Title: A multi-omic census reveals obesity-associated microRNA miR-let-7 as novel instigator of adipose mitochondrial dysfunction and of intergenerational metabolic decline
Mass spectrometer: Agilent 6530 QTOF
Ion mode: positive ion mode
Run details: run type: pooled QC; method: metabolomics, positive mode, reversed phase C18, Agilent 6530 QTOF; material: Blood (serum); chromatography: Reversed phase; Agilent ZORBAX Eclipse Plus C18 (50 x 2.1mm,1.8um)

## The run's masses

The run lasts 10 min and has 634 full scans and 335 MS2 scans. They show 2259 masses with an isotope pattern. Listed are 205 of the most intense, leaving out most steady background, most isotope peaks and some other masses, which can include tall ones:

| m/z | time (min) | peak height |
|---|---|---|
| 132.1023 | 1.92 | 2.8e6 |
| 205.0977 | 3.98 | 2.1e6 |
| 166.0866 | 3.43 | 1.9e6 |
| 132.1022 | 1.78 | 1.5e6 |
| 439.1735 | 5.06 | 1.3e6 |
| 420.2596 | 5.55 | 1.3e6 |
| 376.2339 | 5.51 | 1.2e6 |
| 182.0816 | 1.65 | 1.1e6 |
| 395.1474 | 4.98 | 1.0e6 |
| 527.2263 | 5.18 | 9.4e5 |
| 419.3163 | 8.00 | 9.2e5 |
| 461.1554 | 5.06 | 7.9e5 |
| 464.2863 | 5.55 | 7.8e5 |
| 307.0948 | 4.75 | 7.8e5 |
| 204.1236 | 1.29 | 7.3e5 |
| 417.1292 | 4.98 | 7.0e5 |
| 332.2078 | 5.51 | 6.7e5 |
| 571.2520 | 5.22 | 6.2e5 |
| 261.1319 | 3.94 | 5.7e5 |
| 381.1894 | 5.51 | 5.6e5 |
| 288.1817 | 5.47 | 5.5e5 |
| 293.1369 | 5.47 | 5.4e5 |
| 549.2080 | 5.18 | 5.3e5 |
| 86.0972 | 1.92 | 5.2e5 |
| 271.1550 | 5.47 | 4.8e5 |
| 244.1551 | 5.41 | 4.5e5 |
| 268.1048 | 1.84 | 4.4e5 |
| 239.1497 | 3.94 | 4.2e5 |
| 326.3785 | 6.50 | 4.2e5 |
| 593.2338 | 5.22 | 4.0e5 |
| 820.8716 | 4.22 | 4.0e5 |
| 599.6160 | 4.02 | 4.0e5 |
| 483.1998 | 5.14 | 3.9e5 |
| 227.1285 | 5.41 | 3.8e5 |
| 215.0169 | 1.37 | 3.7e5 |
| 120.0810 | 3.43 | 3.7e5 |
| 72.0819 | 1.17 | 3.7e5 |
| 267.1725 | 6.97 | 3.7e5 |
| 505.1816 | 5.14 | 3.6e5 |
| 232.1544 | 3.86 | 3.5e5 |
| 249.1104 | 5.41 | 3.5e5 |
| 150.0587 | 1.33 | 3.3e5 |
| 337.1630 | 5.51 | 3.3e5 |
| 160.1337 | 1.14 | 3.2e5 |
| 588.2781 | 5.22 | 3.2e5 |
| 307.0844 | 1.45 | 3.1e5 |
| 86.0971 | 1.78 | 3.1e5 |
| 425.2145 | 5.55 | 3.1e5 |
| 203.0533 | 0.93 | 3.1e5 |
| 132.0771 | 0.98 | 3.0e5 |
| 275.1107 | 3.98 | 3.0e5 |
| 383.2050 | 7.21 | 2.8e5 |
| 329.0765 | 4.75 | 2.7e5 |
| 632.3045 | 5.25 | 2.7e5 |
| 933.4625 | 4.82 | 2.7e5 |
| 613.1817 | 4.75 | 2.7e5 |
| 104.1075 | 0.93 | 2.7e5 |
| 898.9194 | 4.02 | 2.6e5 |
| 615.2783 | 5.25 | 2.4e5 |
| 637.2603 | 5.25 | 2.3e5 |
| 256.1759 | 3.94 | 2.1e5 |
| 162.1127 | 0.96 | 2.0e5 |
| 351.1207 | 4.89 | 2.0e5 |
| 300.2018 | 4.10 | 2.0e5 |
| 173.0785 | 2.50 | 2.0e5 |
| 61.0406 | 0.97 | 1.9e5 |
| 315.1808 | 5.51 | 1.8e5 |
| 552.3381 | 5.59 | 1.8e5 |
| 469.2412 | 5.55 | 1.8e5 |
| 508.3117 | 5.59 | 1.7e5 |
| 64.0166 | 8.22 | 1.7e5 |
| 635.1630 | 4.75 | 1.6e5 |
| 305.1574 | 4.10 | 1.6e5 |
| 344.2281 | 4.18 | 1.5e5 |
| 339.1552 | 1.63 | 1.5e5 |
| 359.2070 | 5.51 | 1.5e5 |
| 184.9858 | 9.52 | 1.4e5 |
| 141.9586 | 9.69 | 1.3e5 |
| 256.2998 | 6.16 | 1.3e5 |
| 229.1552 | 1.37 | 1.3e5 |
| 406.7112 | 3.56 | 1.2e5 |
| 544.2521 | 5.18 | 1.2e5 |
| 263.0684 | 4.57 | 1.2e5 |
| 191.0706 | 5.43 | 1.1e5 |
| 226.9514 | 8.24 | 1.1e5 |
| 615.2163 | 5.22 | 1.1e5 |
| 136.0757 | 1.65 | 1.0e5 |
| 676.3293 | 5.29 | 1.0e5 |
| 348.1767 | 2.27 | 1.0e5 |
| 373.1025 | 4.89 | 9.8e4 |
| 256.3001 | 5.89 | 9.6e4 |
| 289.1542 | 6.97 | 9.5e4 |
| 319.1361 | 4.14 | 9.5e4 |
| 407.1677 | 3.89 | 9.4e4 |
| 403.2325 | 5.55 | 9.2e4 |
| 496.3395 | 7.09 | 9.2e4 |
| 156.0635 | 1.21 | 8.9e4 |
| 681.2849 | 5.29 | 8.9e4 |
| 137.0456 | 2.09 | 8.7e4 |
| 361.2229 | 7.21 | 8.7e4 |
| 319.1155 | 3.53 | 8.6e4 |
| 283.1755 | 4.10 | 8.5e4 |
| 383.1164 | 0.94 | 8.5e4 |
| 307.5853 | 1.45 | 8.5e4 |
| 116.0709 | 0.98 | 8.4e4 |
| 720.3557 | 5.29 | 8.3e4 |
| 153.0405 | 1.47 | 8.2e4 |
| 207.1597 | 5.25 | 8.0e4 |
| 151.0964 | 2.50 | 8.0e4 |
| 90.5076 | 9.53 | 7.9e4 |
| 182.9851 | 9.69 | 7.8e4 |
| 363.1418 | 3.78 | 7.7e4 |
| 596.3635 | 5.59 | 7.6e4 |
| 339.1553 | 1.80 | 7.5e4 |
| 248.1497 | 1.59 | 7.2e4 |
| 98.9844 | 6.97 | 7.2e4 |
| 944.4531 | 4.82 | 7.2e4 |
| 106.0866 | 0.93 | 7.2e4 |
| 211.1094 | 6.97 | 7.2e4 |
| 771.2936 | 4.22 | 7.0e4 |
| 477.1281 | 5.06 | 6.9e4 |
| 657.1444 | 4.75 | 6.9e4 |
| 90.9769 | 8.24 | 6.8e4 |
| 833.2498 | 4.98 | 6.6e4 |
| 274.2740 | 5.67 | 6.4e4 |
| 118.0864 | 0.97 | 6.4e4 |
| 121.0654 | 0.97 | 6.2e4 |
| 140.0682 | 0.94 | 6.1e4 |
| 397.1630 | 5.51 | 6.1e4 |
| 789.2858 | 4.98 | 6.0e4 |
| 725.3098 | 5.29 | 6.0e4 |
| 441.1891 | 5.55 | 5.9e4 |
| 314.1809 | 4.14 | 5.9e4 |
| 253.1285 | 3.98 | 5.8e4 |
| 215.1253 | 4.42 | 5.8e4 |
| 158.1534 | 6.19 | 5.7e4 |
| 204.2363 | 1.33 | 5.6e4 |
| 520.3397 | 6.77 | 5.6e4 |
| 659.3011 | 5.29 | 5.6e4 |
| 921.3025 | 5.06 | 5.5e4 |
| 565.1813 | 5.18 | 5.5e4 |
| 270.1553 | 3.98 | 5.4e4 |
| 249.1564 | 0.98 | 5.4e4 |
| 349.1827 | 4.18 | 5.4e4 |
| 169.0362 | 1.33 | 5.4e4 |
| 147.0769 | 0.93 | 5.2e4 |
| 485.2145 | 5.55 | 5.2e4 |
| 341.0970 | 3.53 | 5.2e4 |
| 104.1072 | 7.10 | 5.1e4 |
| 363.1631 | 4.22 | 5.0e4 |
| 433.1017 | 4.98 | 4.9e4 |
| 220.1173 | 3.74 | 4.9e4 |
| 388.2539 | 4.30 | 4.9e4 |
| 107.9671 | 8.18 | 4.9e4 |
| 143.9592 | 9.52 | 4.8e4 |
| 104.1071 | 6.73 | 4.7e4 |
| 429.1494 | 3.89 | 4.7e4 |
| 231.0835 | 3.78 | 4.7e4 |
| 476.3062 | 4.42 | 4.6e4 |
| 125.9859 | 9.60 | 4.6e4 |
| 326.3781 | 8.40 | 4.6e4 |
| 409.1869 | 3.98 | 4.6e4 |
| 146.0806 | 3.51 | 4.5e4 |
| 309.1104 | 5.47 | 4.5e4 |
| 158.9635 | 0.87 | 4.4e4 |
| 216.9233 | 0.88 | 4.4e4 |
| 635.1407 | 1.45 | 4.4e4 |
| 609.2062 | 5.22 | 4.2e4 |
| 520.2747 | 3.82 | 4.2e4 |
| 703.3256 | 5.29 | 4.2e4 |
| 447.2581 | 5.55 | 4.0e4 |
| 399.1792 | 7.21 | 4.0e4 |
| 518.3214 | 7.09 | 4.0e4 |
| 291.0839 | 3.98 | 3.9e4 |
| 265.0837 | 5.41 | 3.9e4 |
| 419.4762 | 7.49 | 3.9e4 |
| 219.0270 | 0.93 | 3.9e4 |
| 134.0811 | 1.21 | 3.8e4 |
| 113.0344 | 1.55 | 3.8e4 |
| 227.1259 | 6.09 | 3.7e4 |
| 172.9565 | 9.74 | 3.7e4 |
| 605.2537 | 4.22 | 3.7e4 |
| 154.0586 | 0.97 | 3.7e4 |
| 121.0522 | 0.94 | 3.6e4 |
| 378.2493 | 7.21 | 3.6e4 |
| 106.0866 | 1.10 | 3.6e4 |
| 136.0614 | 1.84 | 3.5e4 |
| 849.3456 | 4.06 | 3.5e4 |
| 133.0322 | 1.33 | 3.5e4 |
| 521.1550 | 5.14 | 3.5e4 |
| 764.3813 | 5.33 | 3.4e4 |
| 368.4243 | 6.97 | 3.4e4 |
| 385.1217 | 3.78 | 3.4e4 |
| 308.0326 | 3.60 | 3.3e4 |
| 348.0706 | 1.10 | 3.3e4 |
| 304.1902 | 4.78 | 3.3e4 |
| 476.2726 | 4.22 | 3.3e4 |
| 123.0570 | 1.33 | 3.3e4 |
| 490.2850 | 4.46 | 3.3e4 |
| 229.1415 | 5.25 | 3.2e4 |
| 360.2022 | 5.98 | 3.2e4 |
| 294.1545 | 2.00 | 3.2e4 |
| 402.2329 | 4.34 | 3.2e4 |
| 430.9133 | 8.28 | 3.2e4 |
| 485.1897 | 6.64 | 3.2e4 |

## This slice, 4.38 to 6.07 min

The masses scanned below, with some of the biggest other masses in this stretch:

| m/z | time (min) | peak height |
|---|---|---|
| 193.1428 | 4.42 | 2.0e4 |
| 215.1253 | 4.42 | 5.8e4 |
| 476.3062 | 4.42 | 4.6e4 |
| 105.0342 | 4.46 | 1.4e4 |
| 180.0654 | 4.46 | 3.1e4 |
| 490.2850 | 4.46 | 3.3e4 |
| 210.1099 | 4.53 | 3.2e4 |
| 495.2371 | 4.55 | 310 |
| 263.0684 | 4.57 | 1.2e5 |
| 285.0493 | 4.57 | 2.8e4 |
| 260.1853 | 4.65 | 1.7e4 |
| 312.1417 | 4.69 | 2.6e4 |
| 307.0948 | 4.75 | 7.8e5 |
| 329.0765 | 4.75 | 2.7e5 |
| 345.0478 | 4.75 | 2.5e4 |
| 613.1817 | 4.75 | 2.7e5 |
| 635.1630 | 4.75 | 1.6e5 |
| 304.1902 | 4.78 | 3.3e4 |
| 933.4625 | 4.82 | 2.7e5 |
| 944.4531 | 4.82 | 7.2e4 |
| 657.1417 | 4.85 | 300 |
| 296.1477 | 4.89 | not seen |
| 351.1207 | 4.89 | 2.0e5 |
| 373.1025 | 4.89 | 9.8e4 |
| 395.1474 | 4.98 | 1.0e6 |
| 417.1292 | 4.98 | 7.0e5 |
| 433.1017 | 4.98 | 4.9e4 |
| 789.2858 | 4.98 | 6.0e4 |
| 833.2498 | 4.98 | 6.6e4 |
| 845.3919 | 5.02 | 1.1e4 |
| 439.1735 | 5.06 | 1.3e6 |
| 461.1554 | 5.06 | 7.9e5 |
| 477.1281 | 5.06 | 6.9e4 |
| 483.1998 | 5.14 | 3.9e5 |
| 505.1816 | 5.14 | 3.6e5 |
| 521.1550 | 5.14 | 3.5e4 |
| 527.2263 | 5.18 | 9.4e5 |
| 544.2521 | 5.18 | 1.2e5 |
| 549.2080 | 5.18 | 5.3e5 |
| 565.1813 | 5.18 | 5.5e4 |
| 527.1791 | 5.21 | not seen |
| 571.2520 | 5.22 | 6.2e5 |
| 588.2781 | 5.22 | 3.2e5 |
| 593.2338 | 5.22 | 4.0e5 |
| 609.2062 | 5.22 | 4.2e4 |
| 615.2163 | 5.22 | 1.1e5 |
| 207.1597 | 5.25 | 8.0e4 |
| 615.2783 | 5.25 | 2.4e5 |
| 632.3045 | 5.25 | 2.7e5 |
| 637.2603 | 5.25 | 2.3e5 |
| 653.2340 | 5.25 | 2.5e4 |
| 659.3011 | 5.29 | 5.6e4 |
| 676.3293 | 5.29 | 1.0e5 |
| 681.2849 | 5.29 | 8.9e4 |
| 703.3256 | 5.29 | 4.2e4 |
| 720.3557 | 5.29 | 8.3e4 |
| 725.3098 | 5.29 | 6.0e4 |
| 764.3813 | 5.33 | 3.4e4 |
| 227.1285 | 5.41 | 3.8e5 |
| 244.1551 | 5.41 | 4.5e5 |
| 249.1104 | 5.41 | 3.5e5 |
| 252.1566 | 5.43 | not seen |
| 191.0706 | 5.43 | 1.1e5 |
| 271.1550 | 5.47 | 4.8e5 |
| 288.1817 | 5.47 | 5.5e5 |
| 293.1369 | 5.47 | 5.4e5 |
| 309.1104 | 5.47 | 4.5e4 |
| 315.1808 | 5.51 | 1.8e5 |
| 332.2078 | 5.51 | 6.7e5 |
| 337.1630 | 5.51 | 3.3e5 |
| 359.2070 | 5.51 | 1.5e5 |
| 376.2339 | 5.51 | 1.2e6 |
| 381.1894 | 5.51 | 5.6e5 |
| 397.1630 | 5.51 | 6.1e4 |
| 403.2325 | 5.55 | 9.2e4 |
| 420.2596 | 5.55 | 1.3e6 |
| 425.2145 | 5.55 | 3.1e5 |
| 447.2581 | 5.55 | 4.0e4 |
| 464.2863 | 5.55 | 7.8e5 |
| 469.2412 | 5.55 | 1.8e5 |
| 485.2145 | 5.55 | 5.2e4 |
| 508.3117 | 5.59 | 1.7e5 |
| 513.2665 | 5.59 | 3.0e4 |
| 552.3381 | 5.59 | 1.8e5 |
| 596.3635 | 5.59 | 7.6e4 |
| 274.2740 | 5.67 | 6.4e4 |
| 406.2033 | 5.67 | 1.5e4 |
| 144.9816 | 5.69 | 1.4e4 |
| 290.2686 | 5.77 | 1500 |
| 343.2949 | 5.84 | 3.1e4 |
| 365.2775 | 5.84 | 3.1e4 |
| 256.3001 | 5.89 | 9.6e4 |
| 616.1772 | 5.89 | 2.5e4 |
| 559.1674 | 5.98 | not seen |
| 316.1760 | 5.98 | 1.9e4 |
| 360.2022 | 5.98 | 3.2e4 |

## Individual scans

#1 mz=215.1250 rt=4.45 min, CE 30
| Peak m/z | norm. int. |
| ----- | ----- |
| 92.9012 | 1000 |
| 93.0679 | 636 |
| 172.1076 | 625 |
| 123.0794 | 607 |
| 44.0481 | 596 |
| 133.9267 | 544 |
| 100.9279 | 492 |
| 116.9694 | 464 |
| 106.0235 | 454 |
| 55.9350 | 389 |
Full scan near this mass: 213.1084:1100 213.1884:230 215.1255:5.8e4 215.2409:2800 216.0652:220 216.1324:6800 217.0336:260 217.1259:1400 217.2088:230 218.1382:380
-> Ion formula probably C9H20NaO4+. This ion alone may not settle the call. Much of the strong signal is not assigned to this ion.

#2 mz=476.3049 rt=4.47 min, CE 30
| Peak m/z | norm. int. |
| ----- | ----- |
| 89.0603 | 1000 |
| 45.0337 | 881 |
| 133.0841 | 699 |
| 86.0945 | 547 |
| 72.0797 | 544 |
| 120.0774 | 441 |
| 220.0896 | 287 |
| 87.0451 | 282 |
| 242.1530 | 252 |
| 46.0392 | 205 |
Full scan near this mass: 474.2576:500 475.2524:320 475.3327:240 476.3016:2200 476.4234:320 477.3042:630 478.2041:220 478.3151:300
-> Likely decaethylene glycol, OCCOCCOCCOCCOCCOCCOCCOCCOCCOCCO (C20H42O11, [M+NH4]+).

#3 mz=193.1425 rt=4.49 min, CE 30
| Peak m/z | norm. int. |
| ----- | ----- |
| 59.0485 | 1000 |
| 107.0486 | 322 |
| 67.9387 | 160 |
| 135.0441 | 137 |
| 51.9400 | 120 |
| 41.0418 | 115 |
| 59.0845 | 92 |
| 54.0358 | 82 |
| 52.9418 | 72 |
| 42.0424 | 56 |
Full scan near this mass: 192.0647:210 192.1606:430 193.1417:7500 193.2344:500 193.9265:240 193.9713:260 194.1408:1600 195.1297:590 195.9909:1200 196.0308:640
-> Ion formula probably C9H21O4+.
Assigned peaks: 59.0485 C3H7O+

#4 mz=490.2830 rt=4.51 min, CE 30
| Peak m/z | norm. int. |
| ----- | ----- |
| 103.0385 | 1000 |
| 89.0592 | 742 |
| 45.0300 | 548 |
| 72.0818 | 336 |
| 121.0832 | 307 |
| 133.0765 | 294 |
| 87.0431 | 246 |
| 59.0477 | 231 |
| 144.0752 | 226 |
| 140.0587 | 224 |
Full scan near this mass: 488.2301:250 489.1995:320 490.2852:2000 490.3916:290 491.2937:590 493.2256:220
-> Small ions: 133.0765 C8H9N2+, 103.0385 C4H7O3+, 89.0592 C4H9O2+.

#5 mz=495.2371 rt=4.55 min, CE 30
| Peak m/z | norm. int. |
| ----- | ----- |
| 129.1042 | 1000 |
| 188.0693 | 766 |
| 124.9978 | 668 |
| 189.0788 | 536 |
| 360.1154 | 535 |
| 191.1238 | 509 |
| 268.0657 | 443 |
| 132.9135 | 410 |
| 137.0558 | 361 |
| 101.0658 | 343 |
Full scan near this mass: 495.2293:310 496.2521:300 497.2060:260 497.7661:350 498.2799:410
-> Not annotated.

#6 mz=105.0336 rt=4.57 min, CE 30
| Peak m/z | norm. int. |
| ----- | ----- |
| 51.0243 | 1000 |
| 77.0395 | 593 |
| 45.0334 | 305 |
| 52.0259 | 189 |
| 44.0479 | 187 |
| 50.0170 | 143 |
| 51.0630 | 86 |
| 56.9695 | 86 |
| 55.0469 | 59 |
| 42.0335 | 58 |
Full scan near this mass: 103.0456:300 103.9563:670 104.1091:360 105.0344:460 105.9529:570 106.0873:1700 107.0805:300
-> Ion formula probably C7H5O+. This spectrum alone may not be enough to confirm it.

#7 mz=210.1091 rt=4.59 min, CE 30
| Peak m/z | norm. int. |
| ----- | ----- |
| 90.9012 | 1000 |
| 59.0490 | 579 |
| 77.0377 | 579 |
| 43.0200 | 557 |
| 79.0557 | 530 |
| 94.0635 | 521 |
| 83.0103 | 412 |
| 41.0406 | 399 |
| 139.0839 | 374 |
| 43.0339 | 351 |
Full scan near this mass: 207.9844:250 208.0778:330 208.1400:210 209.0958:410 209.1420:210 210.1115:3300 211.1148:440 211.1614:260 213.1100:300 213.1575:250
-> Small ions: 59.0490 C3H7O+.

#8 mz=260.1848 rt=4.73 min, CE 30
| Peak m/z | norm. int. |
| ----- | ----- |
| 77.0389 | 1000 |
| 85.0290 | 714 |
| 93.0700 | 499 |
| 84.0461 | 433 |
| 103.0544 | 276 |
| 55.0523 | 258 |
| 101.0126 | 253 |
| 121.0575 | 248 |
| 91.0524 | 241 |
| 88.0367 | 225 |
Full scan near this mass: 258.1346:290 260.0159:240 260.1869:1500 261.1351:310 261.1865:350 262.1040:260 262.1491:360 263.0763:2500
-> Ion formula probably C13H26NO4+. Much of the strong signal is not assigned to this ion.

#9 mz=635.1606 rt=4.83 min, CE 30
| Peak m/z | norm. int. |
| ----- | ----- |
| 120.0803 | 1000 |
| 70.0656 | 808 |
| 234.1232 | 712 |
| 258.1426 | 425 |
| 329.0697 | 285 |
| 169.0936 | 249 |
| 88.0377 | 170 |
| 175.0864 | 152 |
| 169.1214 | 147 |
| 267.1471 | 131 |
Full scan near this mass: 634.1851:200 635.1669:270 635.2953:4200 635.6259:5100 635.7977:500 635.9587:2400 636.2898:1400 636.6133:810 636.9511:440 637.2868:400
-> Small ions: 120.0803 C8H10N+, 70.0656 C4H8N+. The spectrum may be mixed.

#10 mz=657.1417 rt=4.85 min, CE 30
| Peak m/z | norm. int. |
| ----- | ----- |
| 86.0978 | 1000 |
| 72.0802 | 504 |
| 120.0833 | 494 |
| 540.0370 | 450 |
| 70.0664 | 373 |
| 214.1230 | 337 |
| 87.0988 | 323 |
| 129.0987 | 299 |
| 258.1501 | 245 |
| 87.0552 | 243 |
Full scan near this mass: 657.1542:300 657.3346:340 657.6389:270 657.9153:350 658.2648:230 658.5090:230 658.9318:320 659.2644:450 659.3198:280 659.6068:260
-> Small ions: 87.0552 C3H7N2O+, 72.0802 C4H10N+.

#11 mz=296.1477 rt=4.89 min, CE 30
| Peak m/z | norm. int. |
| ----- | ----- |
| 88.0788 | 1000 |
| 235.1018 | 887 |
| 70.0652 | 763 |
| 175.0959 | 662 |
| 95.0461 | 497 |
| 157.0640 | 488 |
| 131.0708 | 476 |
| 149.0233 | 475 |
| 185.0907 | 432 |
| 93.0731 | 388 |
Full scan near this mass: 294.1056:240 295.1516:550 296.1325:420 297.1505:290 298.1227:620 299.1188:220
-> Small ions: 131.0708 C6H11O3+, 70.0652 C4H8N+.

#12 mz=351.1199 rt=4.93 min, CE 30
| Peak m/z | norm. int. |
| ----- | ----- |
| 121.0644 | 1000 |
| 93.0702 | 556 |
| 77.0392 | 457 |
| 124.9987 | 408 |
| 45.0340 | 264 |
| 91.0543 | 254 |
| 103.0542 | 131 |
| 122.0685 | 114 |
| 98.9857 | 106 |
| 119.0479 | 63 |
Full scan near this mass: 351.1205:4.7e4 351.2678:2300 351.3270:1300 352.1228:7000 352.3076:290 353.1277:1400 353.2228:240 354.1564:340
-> Ion C14H24O8P+, likely [M+H]+ of C14H23O8P; structure open. Likely class: Phenol ethers.
Possible structures for C14H23O8P [M+H]+ (probability): O=P(O)(O)OCCOCCOCCOCCOc1ccccc1 (in silico), p=0.21 | none of these, p=0.79
Assigned peaks: 45.0340 C2H5O+ | 77.0392 C6H5+ | 91.0543 C7H7+ | 93.0702 C7H9+ | 103.0542 C8H7+ | 121.0644 C8H9O+

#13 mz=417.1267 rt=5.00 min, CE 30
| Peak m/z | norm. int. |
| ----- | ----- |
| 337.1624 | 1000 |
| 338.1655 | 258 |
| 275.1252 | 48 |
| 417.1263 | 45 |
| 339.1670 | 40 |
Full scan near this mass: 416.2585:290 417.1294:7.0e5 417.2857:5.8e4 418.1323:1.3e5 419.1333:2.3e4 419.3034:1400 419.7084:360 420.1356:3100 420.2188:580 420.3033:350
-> Ranked ion formulas (unconfirmed): C16H27NaO9P+ 0.54. If right, neutral C16H27O9P, [M+Na]+. Mass differences fit HPO3 to 337.1624.

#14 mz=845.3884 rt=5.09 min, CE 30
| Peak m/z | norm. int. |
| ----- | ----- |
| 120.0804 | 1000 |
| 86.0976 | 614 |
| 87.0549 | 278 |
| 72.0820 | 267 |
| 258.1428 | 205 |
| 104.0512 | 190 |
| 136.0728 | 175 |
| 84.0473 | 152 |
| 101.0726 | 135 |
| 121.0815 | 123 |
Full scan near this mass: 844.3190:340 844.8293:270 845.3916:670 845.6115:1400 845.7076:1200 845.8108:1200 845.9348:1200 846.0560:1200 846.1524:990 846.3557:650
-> Small ions: 120.0804 C8H10N+, 87.0549 C3H7N2O+. The spectrum may be mixed.

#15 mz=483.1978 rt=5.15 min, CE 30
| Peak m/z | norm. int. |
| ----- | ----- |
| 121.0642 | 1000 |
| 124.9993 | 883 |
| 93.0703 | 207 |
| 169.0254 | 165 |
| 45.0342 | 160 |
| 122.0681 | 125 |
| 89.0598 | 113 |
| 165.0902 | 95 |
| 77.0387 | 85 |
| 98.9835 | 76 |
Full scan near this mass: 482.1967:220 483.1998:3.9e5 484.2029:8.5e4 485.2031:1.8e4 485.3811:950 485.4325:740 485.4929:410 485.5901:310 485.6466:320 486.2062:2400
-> Small ions: 93.0703 C7H9+, 89.0598 C4H9O2+, 77.0387 C6H5+.

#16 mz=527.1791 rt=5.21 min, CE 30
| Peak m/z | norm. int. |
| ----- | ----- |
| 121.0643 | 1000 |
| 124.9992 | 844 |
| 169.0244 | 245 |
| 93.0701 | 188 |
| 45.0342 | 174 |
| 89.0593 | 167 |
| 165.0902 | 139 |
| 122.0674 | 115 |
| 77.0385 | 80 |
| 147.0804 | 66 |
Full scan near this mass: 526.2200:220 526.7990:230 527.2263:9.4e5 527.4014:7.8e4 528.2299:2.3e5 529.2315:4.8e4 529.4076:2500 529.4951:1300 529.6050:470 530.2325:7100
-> Small ions: 169.0244 C6H5N2O4+, 93.0701 C7H9+, 89.0593 C4H9O2+, 77.0385 C6H5+.

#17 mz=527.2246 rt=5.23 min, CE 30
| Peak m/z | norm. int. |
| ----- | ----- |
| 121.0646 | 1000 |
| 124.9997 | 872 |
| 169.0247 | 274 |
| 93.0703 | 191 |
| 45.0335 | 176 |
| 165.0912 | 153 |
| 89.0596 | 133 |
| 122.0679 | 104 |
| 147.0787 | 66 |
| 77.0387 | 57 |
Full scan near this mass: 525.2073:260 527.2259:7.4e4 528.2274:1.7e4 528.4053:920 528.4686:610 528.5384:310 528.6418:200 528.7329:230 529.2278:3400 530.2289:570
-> Small ions: 169.0247 C6H5N2O4+, 121.0646 C8H9O+, 93.0703 C7H9+, 89.0596 C4H9O2+, 77.0387 C6H5+, 45.0335 C2H5O+.

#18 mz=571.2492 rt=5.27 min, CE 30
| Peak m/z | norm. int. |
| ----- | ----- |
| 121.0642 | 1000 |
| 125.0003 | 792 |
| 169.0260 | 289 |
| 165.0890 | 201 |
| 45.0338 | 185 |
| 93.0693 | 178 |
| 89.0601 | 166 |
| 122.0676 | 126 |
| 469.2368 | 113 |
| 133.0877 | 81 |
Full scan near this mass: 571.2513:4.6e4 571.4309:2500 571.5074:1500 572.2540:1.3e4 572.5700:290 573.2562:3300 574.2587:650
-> Small ions: 93.0693 C7H9+, 89.0601 C4H9O2+, 45.0338 C2H5O+.

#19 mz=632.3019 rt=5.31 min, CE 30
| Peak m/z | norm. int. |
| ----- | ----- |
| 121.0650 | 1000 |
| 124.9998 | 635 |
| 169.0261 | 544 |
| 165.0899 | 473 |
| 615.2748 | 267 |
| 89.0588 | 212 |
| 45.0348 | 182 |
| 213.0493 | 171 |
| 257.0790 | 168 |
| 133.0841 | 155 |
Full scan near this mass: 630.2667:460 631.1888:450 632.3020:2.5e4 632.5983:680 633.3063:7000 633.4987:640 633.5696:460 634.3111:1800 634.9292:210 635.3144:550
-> Small ions: 121.0650 C8H9O+.

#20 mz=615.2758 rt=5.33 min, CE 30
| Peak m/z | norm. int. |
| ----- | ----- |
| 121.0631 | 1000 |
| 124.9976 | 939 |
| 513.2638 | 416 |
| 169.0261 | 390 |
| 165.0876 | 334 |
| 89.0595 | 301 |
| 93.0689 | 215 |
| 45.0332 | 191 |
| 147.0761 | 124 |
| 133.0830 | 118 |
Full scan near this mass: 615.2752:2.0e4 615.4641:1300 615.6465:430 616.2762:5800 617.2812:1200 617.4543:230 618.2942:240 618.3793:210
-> Small ions: 147.0761 C5H11N2O3+, 89.0595 C4H9O2+, 45.0332 C2H5O+.

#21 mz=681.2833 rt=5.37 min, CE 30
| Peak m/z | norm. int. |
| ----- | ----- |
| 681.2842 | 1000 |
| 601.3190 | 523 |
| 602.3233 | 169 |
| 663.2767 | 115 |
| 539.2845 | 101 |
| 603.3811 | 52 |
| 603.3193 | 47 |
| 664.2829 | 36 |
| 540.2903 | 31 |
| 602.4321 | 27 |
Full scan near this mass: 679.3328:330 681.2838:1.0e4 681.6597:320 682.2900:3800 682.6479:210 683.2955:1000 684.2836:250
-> Mass differences fit H2O to 663.2767, HPO3 to 601.3190.

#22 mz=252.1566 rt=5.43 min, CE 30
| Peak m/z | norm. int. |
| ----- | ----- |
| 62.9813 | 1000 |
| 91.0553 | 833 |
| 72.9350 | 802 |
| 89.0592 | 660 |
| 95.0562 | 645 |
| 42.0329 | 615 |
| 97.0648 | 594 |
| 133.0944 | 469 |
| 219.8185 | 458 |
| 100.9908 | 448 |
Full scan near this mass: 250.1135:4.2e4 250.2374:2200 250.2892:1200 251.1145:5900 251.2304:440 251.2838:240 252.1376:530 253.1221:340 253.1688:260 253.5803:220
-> Small ions: 97.0648 C6H9O+, 89.0592 C4H9O2+.

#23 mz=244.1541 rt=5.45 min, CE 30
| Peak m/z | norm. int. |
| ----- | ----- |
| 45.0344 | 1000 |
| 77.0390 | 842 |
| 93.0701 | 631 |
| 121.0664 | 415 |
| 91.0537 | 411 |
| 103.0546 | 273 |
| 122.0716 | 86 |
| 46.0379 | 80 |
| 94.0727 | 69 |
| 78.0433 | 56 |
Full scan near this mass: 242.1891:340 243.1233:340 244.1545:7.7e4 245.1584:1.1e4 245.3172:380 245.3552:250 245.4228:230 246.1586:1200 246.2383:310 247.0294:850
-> Ion formula probably C12H22NO4+. This ion alone may not settle the call.
Assigned peaks: 45.0344 C2H5O+ | 77.0390 C6H5+ | 91.0537 C7H7+ | 93.0701 C7H9+ | 103.0546 C8H7+

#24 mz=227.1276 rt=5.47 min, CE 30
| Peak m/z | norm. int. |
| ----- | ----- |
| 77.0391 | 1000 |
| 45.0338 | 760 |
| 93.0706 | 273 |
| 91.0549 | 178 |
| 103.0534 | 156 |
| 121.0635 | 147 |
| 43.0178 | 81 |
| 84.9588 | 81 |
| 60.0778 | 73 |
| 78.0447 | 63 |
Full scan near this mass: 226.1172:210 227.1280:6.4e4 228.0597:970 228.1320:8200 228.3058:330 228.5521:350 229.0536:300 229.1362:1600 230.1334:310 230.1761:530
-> Comes out with scan 23, and the two masses fit one molecule, C12H18O4, as [M+NH4]+ there and [M+H]+ here. That would make the ion C12H19O4+.
Assigned peaks: 43.0178 C2H3O+ | 45.0338 C2H5O+ | 77.0391 C6H5+ | 91.0549 C7H7+ | 93.0706 C7H9+ | 103.0534 C8H7+

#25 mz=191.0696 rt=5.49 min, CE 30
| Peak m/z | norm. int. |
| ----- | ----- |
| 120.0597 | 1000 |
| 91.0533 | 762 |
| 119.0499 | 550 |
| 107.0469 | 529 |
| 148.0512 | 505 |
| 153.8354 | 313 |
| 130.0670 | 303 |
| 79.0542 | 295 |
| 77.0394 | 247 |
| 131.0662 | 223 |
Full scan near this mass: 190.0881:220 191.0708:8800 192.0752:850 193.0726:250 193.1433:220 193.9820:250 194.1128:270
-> Ion formula probably C11H11O3+. Much of the strong signal is not assigned to this ion.

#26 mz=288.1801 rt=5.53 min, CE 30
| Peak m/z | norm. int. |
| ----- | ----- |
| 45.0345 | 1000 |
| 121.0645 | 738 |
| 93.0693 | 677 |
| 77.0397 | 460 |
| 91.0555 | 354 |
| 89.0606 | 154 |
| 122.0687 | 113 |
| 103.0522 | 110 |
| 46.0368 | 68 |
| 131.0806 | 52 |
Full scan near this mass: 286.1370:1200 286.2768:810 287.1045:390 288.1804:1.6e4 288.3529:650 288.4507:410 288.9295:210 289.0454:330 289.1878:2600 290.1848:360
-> Ion formula probably C14H26NO5+. This spectrum alone may not be enough to confirm it.

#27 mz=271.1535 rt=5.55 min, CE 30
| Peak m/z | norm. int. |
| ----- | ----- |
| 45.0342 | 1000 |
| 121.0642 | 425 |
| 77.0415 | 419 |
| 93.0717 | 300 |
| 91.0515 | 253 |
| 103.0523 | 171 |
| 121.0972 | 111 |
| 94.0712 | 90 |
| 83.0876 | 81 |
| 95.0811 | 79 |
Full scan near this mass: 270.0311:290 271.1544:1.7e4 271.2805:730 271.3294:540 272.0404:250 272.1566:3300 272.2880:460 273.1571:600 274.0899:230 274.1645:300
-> Elutes with scan 26, and together they fit one molecule, C14H22O5, as [M+NH4]+ there and [M+H]+ here. The ion is then C14H23O5+.
Possible structures for C14H22O5 [M+H]+ (probability): 2-[2-[2-(2-phenoxyethoxy)ethoxy]ethoxy]ethanol, OCCOCCOCCOCCOc1ccccc1, p=0.40 | none of these, p=0.60
Assigned peaks: 45.0342 C2H5O+ | 121.0642 C8H9O+

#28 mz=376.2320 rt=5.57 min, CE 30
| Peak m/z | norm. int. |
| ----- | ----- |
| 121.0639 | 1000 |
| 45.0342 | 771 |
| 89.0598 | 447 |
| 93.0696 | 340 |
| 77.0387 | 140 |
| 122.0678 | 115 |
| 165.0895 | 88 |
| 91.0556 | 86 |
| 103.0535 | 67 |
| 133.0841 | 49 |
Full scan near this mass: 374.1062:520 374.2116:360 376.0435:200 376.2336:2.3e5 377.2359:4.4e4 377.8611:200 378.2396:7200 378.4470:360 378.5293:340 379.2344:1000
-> Small ions: 93.0696 C7H9+, 89.0598 C4H9O2+, 77.0387 C6H5+.

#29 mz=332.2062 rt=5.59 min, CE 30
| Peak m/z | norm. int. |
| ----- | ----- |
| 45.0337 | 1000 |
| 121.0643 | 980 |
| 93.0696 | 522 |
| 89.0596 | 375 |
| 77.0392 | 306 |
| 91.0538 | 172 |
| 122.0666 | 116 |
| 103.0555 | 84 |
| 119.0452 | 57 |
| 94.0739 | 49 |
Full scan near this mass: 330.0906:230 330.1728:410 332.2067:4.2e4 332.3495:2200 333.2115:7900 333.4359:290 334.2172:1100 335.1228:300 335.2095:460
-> Ranked ion formulas (unconfirmed): C16H30NO6+ 0.75. Assuming C16H30NO6+: fragments: 121.0643 C8H9O+, 93.0696 C7H9+, 91.0538 C7H7+, 89.0596 C4H9O2+, 77.0392 C6H5+, 45.0337 C2H5O+.

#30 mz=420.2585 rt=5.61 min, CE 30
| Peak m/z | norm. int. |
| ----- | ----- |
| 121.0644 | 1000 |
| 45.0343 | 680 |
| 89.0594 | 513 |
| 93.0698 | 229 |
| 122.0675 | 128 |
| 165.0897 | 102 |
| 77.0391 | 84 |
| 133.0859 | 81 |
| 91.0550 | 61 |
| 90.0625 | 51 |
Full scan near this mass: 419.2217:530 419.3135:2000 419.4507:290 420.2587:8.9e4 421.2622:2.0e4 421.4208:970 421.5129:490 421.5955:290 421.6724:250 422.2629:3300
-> Likely OCCOCCOCCOCCOCCOCCOCCOc1ccccc1 (C20H34O8, [M+NH4]+). Likely class: Phenol ethers.
Possible structures for C20H34O8 [M+NH4]+ (probability): OCCOCCOCCOCCOCCOCCOCCOc1ccccc1, p=0.73 | none of these, p=0.27
Assigned peaks: 45.0343 C2H5O+ | 77.0391 C6H5+ phenyl | 89.0594 C4H9O2+ (piece *CCOCCO) | 91.0550 C7H7+ | 93.0698 C7H9+ | 121.0644 C8H9O+ (piece *CCOc1ccccc1) | 133.0859 C6H13O3+ (piece *CCOCCOCCO)

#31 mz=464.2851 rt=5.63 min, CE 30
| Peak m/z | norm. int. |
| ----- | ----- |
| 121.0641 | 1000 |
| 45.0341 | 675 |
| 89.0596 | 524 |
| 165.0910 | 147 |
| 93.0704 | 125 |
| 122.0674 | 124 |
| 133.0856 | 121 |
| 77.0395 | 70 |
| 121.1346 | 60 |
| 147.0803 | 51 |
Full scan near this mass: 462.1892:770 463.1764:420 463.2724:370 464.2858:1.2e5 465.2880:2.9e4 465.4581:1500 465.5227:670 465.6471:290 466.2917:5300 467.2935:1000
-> [M+NH4]+ of C22H38O9; best candidate, uncertain: OCCOCCOCCOCCOCCOCCOCCOCCOc1ccccc1. Likely class: Phenol ethers.
Possible structures for C22H38O9 [M+NH4]+ (probability): OCCOCCOCCOCCOCCOCCOCCOCCOc1ccccc1, p=0.63 | none of these, p=0.37
Assigned peaks: 45.0341 C2H5O+ | 77.0395 C6H5+ | 89.0596 C4H9O2+ | 93.0704 C7H9+ | 121.0641 C8H9O+ | 133.0856 C6H13O3+ | 147.0803 C10H11O+ | 165.0910 C10H13O2+

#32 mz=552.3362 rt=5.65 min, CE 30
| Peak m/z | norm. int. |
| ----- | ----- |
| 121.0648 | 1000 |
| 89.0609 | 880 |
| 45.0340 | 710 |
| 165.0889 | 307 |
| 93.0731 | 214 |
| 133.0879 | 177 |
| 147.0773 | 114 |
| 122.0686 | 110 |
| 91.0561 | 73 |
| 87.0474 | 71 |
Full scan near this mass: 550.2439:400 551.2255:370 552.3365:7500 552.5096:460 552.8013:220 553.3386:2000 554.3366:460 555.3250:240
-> Small ions: 121.0648 C8H9O+, 45.0340 C2H5O+.

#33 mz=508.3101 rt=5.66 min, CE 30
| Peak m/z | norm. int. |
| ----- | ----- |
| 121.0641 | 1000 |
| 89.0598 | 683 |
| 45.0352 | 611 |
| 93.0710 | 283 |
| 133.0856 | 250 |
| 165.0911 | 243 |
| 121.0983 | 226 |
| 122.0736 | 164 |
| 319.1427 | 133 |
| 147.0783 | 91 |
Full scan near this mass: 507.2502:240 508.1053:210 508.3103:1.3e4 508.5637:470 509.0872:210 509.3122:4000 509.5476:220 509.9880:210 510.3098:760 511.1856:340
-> Likely OCCOCCOCCOCCOCCOCCOCCOCCOCCOc1ccccc1 (C24H42O10, [M+NH4]+). Likely class: Phenol ethers. A better scan would help confirm this.
Possible structures for C24H42O10 [M+NH4]+ (probability): OCCOCCOCCOCCOCCOCCOCCOCCOCCOc1ccccc1, p=0.72 | none of these, p=0.28
Assigned peaks: 89.0598 C4H9O2+ (piece *CCOCCO) | 121.0641 C8H9O+ (piece *CCOc1ccccc1) | 122.0736 C8H10O+• | 133.0856 C6H13O3+ (piece *CCOCCOCCO) | 165.0911 C10H13O2+ (piece *CCOCCOc1ccccc1)

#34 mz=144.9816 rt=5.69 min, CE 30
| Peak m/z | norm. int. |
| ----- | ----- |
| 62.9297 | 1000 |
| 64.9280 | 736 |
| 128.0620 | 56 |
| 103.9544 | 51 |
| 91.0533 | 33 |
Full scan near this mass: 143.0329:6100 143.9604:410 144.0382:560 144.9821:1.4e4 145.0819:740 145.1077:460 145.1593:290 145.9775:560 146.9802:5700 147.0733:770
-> Likely inorganic or metal-containing ion.

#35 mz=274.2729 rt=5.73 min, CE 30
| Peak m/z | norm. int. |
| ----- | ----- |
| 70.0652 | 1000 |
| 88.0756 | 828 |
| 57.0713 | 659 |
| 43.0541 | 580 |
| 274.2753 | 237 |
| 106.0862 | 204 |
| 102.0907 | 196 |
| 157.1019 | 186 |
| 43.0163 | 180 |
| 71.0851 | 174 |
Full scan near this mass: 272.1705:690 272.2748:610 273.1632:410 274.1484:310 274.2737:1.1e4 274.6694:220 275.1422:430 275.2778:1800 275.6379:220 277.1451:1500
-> Tentatively Lauryldiethanolamine, CCCCCCCCCCCCN(CCO)CCO or a related isomer (C16H35NO2, [M+H]+).
Assigned peaks: 43.0541 C3H7+ | 70.0652 C4H8N+ | 71.0851 C5H11+ | 88.0756 C4H10NO+ | 102.0907 C5H12NO+ | 106.0862 C4H12NO2+ | 274.2753 precursor

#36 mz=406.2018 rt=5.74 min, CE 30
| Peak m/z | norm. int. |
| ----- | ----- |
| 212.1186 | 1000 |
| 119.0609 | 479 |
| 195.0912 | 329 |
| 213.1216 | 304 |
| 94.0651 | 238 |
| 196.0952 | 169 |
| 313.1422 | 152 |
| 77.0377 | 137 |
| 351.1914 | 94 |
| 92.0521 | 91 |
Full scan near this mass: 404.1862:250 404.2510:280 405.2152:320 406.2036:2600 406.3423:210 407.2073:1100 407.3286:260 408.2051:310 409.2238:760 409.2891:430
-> Ion formula probably C26H24N5+.
Assigned peaks: 77.0377 C6H5+ | 94.0651 C6H8N+ | 119.0609 C7H7N2+ | 195.0912 C13H11N2+ | 212.1186 C13H14N3+

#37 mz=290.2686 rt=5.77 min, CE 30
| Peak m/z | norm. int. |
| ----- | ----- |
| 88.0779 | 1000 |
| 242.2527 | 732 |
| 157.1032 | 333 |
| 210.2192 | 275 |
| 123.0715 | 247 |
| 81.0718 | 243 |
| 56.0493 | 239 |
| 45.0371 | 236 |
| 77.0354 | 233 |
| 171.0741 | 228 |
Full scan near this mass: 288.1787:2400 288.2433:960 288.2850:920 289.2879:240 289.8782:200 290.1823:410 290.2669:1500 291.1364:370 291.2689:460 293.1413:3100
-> Ion formula probably C16H36NO3+. This spectrum alone may not be enough to confirm it. Much of the strong signal is not assigned to this ion.

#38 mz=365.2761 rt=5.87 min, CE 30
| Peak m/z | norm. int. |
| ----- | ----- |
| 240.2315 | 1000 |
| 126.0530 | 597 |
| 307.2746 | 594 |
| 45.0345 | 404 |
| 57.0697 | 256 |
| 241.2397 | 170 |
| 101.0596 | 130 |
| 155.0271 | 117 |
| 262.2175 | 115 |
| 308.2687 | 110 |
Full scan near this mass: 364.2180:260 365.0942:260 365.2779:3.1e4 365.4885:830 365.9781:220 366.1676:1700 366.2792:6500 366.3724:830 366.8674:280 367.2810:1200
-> [M+Na]+ of C19H38N2O3; probably Lauramidopropyl betaine, CCCCCCCCCCCC(=O)NCCC[N+](C)(C)CC(=O)[O-] or a near isomer.
Assigned peaks: 45.0345 C2H5O+ | 57.0697 C4H9+ | 101.0596 C5H9O2+ | 126.0530 C4H9NNaO2+ | 240.2315 C15H30NO+ | 262.2175 C17H28NO+ | 307.2746 C19H35N2O+

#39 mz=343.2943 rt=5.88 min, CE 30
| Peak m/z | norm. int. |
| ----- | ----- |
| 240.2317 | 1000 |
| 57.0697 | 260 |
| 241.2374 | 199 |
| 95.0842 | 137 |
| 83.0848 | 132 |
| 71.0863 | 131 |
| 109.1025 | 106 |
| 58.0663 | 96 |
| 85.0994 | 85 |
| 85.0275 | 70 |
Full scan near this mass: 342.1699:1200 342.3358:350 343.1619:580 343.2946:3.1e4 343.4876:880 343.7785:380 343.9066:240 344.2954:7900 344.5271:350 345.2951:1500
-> Elutes with scan 38, and together they fit one molecule, C19H38N2O3, as [M+Na]+ there and [M+H]+ here. So this ion is probably C19H39N2O3+.
Assigned peaks: 57.0697 C4H9+ | 71.0863 C5H11+ | 83.0848 C6H11+ | 85.0275 C4H5O2+ | 240.2317 C15H30NO+

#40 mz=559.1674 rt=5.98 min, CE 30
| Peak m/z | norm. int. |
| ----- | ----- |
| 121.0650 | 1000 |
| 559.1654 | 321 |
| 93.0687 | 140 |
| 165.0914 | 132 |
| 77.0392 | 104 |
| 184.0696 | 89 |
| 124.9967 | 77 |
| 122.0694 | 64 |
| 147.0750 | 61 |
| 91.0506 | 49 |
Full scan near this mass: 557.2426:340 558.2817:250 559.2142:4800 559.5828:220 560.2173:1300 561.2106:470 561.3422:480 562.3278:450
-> Small ions: 165.0914 C10H13O2+, 121.0650 C8H9O+.

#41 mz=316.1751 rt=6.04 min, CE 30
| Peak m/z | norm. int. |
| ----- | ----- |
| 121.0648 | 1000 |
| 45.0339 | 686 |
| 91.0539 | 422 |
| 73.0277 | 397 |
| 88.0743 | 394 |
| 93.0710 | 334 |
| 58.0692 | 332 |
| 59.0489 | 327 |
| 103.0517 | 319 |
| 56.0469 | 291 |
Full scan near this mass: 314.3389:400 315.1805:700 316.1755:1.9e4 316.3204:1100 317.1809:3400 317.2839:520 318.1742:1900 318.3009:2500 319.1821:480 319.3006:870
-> Ranked ion formulas (unconfirmed): C15H26NO6+ 0.26. Small ions: 121.0648 C8H9O+, 91.0539 C7H7+, 59.0489 C3H7O+, 45.0339 C2H5O+.

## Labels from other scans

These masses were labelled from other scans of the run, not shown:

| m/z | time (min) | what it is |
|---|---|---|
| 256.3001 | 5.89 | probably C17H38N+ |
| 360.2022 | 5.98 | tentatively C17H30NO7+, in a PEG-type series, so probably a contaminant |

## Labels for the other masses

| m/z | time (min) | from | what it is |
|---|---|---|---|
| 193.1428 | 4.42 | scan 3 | tentatively C9H21O4+ |
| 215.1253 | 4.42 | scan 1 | tentatively C9H20NaO4+ (the spectrum may be mixed) |
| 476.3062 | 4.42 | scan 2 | likely decaethylene glycol, C20H42O11 [M+NH4]+, usually a lab contaminant |
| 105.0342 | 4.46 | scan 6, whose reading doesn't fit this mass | unassigned |
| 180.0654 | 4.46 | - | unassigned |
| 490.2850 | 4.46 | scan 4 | unassigned |
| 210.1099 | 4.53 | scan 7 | unassigned |
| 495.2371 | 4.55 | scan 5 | unassigned |
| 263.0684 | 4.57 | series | probably a PEG-type polymer or detergent, one of a series 44.026 Da apart in neutral mass |
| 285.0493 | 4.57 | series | probably a PEG-type polymer or detergent, one of a series 44.026 Da apart in neutral mass |
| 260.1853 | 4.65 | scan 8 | tentatively C13H26NO4+ (the spectrum may be mixed) |
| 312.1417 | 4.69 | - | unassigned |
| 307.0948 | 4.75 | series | probably a PEG-type polymer or detergent, one of a series 44.026 Da apart in neutral mass |
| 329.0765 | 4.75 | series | probably a PEG-type polymer or detergent, one of a series 44.026 Da apart in neutral mass |
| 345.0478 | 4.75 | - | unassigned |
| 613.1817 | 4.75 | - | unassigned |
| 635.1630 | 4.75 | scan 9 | unassigned |
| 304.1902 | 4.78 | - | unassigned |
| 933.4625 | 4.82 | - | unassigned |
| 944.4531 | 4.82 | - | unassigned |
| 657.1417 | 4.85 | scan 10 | unassigned |
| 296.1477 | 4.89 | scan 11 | unassigned |
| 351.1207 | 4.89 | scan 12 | probably C14H23O8P [M+H]+, in a PEG-type series, so probably a contaminant |
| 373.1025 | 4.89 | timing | probably [M+Na]+ of the molecule that gives 351.1207 (C14H23O8P), in a PEG-type series, so probably a contaminant |
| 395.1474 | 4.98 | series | probably a PEG-type polymer or detergent, one of a series 44.026 Da apart in neutral mass |
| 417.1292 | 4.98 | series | probably a PEG-type polymer or detergent, one of a series 44.026 Da apart in neutral mass |
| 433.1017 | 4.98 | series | probably a PEG-type polymer or detergent, one of a series 44.026 Da apart in neutral mass |
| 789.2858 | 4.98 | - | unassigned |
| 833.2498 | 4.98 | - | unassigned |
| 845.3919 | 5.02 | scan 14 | unassigned |
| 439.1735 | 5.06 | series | probably a PEG-type polymer or detergent, one of a series 44.026 Da apart in neutral mass |
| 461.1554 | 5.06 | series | probably a PEG-type polymer or detergent, one of a series 44.026 Da apart in neutral mass |
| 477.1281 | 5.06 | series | probably a PEG-type polymer or detergent, one of a series 44.026 Da apart in neutral mass |
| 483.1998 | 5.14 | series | probably a PEG-type polymer or detergent, one of a series 44.026 Da apart in neutral mass |
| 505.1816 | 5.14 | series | probably a PEG-type polymer or detergent, one of a series 44.026 Da apart in neutral mass |
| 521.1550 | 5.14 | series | probably a PEG-type polymer or detergent, one of a series 44.026 Da apart in neutral mass |
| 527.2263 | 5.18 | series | probably a PEG-type polymer or detergent, one of a series 44.026 Da apart in neutral mass |
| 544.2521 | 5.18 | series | probably a PEG-type polymer or detergent, one of a series 44.026 Da apart in neutral mass |
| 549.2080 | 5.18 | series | probably a PEG-type polymer or detergent, one of a series 44.026 Da apart in neutral mass |
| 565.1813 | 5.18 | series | probably a PEG-type polymer or detergent, one of a series 44.026 Da apart in neutral mass |
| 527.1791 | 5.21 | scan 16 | unassigned |
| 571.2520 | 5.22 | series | probably a PEG-type polymer or detergent, one of a series 44.026 Da apart in neutral mass |
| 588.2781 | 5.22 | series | probably a PEG-type polymer or detergent, one of a series 44.026 Da apart in neutral mass |
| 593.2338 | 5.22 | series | probably a PEG-type polymer or detergent, one of a series 44.026 Da apart in neutral mass |
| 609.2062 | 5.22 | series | probably a PEG-type polymer or detergent, one of a series 44.026 Da apart in neutral mass |
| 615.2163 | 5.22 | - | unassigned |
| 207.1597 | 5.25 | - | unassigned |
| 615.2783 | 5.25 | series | probably a PEG-type polymer or detergent, one of a series 44.026 Da apart in neutral mass |
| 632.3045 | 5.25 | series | probably a PEG-type polymer or detergent, one of a series 44.026 Da apart in neutral mass |
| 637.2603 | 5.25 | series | probably a PEG-type polymer or detergent, one of a series 44.026 Da apart in neutral mass |
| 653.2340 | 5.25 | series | probably a PEG-type polymer or detergent, one of a series 44.026 Da apart in neutral mass |
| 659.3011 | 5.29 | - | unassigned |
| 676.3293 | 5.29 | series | probably a PEG-type polymer or detergent, one of a series 44.026 Da apart in neutral mass |
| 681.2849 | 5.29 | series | probably a PEG-type polymer or detergent, one of a series 44.026 Da apart in neutral mass |
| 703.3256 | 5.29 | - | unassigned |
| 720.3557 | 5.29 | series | probably a PEG-type polymer or detergent, one of a series 44.026 Da apart in neutral mass |
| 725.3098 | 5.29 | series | probably a PEG-type polymer or detergent, one of a series 44.026 Da apart in neutral mass |
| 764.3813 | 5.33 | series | probably a PEG-type polymer or detergent, one of a series 44.026 Da apart in neutral mass |
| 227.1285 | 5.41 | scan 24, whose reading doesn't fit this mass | probably a PEG-type polymer or detergent, one of a series 44.026 Da apart in neutral mass |
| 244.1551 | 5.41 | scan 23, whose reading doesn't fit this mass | probably a PEG-type polymer or detergent, one of a series 44.026 Da apart in neutral mass |
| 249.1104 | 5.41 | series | probably a PEG-type polymer or detergent, one of a series 44.026 Da apart in neutral mass |
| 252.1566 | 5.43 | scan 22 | unassigned |
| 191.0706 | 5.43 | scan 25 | tentatively C11H11O3+ (the spectrum may be mixed) |
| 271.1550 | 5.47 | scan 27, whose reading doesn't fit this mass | probably a PEG-type polymer or detergent, one of a series 44.026 Da apart in neutral mass |
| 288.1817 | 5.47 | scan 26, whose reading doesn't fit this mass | probably a PEG-type polymer or detergent, one of a series 44.026 Da apart in neutral mass |
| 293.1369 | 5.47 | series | probably a PEG-type polymer or detergent, one of a series 44.026 Da apart in neutral mass |
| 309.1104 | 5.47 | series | probably a PEG-type polymer or detergent, one of a series 44.026 Da apart in neutral mass |
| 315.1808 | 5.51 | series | probably a PEG-type polymer or detergent, one of a series 44.026 Da apart in neutral mass |
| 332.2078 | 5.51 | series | probably a PEG-type polymer or detergent, one of a series 44.026 Da apart in neutral mass |
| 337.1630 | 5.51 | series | probably a PEG-type polymer or detergent, one of a series 44.026 Da apart in neutral mass |
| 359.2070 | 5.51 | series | probably a PEG-type polymer or detergent, one of a series 44.026 Da apart in neutral mass |
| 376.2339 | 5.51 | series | probably a PEG-type polymer or detergent, one of a series 44.026 Da apart in neutral mass |
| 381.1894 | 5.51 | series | probably a PEG-type polymer or detergent, one of a series 44.026 Da apart in neutral mass |
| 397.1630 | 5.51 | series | probably a PEG-type polymer or detergent, one of a series 44.026 Da apart in neutral mass |
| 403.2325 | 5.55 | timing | probably [M+H]+ of the molecule that gives 420.2596 (likely OCCOCCOCCOCCOCCOCCOCCOc1ccccc1), usually a lab contaminant |
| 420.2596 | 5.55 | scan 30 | likely OCCOCCOCCOCCOCCOCCOCCOc1ccccc1, C20H34O8 [M+NH4]+, usually a lab contaminant |
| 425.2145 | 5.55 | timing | probably [M+Na]+ of the molecule that gives 420.2596 (likely OCCOCCOCCOCCOCCOCCOCCOc1ccccc1), usually a lab contaminant |
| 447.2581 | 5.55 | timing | probably [M+H]+ of the molecule that gives 464.2863 (tentatively OCCOCCOCCOCCOCCOCCOCCOCCOc1ccccc1), usually a lab contaminant |
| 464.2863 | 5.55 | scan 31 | tentatively OCCOCCOCCOCCOCCOCCOCCOCCOc1ccccc1, C22H38O9 [M+NH4]+, usually a lab contaminant |
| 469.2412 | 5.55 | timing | probably [M+Na]+ of the molecule that gives 464.2863 (tentatively OCCOCCOCCOCCOCCOCCOCCOCCOc1ccccc1), usually a lab contaminant |
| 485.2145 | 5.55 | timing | probably [M+K]+ of the molecule that gives 464.2863 (tentatively OCCOCCOCCOCCOCCOCCOCCOCCOc1ccccc1), usually a lab contaminant |
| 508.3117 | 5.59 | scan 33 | likely OCCOCCOCCOCCOCCOCCOCCOCCOCCOc1ccccc1, C24H42O10 [M+NH4]+, usually a lab contaminant |
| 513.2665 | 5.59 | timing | probably [M+Na]+ of the molecule that gives 508.3117 (likely OCCOCCOCCOCCOCCOCCOCCOCCOCCOc1ccccc1), usually a lab contaminant |
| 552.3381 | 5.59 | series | probably a PEG-type polymer or detergent, one of a series 44.026 Da apart in neutral mass |
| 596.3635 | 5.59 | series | probably a PEG-type polymer or detergent, one of a series 44.026 Da apart in neutral mass |
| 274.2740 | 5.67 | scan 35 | tentatively Lauryldiethanolamine or an isomer, C16H35NO2 [M+H]+, usually a lab contaminant |
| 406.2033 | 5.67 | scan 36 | tentatively C26H24N5+ |
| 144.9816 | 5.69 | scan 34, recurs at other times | probably an inorganic or metal-containing ion (perhaps background, or a peak's tail) |
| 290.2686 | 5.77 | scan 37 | tentatively C16H36NO3+ (the spectrum may be mixed) |
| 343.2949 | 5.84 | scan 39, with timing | probably [M+H]+ of the molecule that gives 365.2775 (likely Lauramidopropyl betaine or an isomer), usually a lab contaminant |
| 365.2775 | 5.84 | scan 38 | likely Lauramidopropyl betaine or an isomer, C19H38N2O3 [M+Na]+, usually a lab contaminant |
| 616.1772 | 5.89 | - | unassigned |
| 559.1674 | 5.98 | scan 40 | unassigned |
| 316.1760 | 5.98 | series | probably a PEG-type polymer or detergent, one of a series 44.026 Da apart in neutral mass |

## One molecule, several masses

- At 4.89 min, 2 masses probably come from one molecule, C14H23O8P, in a PEG-type series, so probably a contaminant: 351.1207 [M+H]+ and 373.1025 [M+Na]+.
- At 5.55 min, 3 masses probably come from one molecule, likely OCCOCCOCCOCCOCCOCCOCCOc1ccccc1 (C20H34O8), usually a lab contaminant: 420.2596 [M+NH4]+, 403.2325 [M+H]+ and 425.2145 [M+Na]+.
- At 5.55 min, 4 masses probably come from one molecule, tentatively OCCOCCOCCOCCOCCOCCOCCOCCOc1ccccc1 (C22H38O9), usually a lab contaminant: 464.2863 [M+NH4]+, 447.2581 [M+H]+, 469.2412 [M+Na]+ and 485.2145 [M+K]+.
- At 5.59 min, 2 masses probably come from one molecule, likely OCCOCCOCCOCCOCCOCCOCCOCCOCCOc1ccccc1 (C24H42O10), usually a lab contaminant: 508.3117 [M+NH4]+ and 513.2665 [M+Na]+.
- At 5.84 min, 2 masses probably come from one molecule, likely Lauramidopropyl betaine or an isomer (C19H38N2O3), usually a lab contaminant: 365.2775 [M+Na]+ and 343.2949 [M+H]+.